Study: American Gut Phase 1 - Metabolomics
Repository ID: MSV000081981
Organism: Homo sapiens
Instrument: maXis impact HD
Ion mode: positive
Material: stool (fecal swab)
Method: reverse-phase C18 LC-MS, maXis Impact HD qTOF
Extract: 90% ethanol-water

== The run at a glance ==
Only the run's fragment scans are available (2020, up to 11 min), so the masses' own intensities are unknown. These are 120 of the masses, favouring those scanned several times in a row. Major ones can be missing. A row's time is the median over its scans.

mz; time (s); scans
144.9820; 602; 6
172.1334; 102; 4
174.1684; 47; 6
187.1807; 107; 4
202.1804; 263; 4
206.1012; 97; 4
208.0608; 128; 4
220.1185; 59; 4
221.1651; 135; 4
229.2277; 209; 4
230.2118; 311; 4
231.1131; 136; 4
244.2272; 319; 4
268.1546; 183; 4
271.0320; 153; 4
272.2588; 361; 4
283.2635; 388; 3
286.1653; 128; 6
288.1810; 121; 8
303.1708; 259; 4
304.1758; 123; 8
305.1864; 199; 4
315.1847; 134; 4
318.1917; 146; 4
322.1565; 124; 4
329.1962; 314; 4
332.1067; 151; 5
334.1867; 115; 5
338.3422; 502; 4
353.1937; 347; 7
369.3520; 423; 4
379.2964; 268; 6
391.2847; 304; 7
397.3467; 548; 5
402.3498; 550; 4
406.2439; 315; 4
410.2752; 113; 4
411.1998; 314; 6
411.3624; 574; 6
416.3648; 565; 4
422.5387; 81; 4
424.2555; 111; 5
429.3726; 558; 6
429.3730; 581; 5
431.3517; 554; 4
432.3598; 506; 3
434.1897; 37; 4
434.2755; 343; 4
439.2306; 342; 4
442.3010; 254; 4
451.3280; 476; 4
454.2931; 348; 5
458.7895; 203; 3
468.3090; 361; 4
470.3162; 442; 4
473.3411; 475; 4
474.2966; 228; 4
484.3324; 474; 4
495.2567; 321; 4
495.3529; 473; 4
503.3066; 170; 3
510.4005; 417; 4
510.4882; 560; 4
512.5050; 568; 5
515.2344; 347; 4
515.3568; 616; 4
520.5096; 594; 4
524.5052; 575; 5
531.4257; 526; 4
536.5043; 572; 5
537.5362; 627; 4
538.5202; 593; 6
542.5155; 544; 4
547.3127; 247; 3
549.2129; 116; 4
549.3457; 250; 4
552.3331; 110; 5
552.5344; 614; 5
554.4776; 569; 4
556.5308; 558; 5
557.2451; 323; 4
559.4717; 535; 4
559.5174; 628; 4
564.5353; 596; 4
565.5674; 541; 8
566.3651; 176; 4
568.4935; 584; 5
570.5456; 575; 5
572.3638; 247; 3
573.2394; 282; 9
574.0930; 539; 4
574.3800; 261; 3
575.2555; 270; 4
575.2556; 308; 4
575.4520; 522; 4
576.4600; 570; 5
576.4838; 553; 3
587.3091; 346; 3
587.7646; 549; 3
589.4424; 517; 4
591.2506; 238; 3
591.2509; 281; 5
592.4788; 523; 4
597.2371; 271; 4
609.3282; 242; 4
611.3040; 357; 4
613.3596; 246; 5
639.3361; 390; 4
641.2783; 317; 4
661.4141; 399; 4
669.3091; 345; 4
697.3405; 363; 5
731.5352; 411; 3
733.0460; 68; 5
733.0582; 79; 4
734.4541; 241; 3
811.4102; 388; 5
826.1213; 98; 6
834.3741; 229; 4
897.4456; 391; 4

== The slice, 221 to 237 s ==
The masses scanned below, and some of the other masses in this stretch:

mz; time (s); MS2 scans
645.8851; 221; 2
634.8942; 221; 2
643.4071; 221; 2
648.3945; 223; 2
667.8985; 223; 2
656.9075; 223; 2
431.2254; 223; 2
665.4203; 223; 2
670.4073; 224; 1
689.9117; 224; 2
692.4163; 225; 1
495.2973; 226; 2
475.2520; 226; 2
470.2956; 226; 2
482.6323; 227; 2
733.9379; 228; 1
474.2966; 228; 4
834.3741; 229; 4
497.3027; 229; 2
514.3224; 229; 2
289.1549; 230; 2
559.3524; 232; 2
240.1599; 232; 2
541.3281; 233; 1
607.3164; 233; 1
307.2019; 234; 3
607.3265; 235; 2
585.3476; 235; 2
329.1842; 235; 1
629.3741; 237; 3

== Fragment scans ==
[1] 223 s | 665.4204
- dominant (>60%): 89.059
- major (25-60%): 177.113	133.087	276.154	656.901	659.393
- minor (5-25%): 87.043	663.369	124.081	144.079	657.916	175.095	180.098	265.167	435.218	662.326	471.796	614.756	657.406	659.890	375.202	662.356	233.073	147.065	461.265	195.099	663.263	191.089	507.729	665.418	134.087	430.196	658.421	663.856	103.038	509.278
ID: Tentative composition C32H61N2O12+. This ion alone may not settle the call.

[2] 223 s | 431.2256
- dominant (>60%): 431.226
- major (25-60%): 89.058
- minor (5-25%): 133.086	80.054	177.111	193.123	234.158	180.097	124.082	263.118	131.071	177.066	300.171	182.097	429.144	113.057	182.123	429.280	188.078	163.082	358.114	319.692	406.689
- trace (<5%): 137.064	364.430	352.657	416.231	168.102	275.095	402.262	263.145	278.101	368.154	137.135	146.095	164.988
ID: Tentative composition C19H36NaO9+. This ion alone may not settle the call.

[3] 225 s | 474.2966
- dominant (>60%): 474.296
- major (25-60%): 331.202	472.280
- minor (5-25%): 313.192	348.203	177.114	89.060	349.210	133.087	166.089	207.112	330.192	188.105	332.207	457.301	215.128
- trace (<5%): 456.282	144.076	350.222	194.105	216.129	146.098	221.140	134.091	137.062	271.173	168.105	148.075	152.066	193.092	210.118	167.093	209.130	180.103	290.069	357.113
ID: Low-mass fragments fit 148.075 C9H10NO+, 144.076 C5H10N3O2+.

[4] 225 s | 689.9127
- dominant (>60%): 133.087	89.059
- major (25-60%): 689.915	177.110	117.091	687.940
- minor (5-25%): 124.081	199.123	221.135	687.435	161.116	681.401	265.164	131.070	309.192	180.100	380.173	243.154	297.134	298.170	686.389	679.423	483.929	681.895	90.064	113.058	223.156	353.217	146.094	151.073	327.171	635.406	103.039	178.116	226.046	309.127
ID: Low-mass fragments fit 131.070 C6H11O3+, 117.091 C6H13O2+, 103.039 C4H7O3+.

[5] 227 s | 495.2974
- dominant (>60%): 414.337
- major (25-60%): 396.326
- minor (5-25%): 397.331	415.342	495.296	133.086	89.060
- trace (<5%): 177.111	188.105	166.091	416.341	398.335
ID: Tentative composition C28H39N4O4+. The call may need more than this one scan. Some main peaks are unassigned, so the spectrum may be mixed.

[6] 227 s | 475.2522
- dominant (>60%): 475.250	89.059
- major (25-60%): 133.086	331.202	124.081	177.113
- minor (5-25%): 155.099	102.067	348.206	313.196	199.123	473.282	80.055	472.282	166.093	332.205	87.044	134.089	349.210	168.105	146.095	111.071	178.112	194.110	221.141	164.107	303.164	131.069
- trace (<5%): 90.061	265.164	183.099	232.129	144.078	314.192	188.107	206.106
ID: Ion formula C21H40NaO10+; adduct and structure open. This ion alone may not settle the call.

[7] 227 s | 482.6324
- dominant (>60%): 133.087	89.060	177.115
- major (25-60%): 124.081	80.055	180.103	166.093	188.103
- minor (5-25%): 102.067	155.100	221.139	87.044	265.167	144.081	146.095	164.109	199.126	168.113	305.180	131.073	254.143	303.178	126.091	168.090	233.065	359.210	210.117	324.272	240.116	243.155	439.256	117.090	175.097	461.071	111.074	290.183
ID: Low-mass fragments fit 168.113 C8H14N3O+, 117.090 C6H13O2+, 89.060 C4H9O2+, 87.044 C4H7O2+. Possible markers: 89.060 (polyethylene glycol unit).

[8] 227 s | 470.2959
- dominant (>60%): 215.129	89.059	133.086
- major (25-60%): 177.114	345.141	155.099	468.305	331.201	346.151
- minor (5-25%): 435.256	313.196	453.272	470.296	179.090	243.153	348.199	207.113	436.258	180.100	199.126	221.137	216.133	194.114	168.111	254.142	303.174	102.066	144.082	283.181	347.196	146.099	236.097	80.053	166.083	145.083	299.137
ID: Ion formula C21H44NO10+; adduct and structure open. A better scan would help confirm this.

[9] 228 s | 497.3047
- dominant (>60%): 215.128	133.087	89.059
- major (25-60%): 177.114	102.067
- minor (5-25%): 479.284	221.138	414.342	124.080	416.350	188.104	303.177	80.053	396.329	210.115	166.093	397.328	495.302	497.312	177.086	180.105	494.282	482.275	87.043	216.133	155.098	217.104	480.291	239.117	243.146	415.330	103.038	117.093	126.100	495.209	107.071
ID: Low-mass fragments fit 89.059 C4H9O2+. Possible markers: 89.059 (polyethylene glycol unit).

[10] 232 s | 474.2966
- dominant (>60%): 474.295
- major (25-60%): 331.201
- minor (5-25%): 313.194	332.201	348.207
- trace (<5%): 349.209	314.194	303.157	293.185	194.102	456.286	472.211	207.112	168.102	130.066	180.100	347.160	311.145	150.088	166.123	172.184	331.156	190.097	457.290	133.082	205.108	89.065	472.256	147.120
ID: Tentative composition C26H40N3O5+. Estimated probability 0.57.
Peaks:
  168.102 C9H14NO2+
  194.102 C7H16NO5+
  207.112 C11H15N2O2+
  293.185 C16H25N2O3+
  313.194 C24H25+
  331.201 C19H27N2O3+
  347.160 C18H23N2O5+
  348.207 C24H28O2+•
  474.295 C26H40N3O5+ precursor

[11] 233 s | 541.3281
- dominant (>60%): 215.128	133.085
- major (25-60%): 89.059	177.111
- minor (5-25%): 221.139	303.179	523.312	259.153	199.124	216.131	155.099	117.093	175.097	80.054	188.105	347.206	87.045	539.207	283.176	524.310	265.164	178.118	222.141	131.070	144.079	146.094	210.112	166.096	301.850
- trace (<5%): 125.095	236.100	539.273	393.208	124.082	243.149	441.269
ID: Low-mass fragments fit 133.085 C6H13O3+, 89.059 C4H9O2+. Possible markers: 133.085 (polyethylene glycol unit), 89.059 (polyethylene glycol unit).

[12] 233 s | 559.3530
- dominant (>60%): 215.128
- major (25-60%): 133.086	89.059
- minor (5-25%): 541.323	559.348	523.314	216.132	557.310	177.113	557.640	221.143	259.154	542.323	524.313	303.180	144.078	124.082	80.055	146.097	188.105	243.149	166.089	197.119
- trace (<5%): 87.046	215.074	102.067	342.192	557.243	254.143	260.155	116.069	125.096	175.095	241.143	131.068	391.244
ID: Low-mass fragments fit 133.086 C6H13O3+, 89.059 C4H9O2+. Possible markers: 133.086 (polyethylene glycol unit), 89.059 (polyethylene glycol unit).

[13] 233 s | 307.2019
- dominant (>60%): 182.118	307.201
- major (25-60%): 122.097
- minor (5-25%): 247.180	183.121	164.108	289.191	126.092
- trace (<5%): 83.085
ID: Likely formula C17H26N2O3 ([M+H]+, ion C17H27N2O3+). A better scan would help confirm this. Estimated probability 0.75.
Peaks:
  122.097 C8H12N+
  126.092 C7H12NO+
  182.118 C10H16NO2+
  247.180 C15H23N2O+ (loss of C2H4O2)
  289.191 C17H25N2O2+ (loss of H2O)
  307.201 C17H27N2O3+ precursor

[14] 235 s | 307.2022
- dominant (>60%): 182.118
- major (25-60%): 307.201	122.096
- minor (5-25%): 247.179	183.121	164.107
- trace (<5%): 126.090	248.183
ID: Tentative composition C17H27N2O3+. Estimated probability 0.51.
Peaks:
  122.096 C8H12N+
  164.107 C10H14NO+
  182.118 C10H16NO2+
  247.179 C15H23N2O+ (loss of C2H4O2)
  307.201 C17H27N2O3+ precursor

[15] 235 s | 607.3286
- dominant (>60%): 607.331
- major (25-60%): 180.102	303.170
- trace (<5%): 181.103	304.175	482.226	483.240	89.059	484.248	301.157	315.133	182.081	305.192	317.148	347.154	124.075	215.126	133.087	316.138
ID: Tentative composition C27H52NaO13+. This ion alone may not settle the call.

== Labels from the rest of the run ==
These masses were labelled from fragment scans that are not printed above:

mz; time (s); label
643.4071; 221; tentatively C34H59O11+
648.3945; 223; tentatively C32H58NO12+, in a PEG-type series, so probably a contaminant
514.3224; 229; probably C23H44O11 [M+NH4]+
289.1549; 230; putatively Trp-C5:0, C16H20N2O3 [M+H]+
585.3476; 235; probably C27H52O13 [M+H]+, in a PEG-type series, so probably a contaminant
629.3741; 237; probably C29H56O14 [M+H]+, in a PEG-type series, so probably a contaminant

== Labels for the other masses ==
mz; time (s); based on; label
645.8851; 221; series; probably a PEG-type polymer or detergent, one of a series with steps of C2H4O
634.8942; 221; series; probably a PEG-type polymer or detergent, one of a series with steps of C2H4O
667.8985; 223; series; probably a PEG-type polymer or detergent, one of a series with steps of C2H4O
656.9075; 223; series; probably a PEG-type polymer or detergent, one of a series with steps of C2H4O
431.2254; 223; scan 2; tentatively C19H36NaO9+
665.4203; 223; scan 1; tentatively C32H61N2O12+
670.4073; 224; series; probably a PEG-type polymer or detergent, one of a series with steps of C2H4O
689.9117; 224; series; probably a PEG-type polymer or detergent, one of a series with steps of C2H4O
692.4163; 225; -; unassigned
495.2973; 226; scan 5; tentatively C28H39N4O4+ (the spectrum may be mixed)
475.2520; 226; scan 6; probably C21H40NaO10+
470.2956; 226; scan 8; probably C21H44NO10+
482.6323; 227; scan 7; unassigned
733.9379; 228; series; probably a PEG-type polymer or detergent, one of a series with steps of C2H4O
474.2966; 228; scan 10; tentatively C26H40N3O5+
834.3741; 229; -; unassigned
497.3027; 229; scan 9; unassigned
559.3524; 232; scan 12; unassigned
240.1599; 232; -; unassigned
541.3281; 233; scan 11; unassigned
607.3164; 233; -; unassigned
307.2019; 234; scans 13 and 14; probably C17H26N2O3 [M+H]+
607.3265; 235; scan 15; tentatively C27H52NaO13+
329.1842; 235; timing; probably [M+Na]+ of the molecule that gives 307.2019 (C17H26N2O3)

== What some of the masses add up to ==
- At 234 s, 2 masses probably come from one molecule, C17H26N2O3: 307.2019 [M+H]+ and 329.1842 [M+Na]+.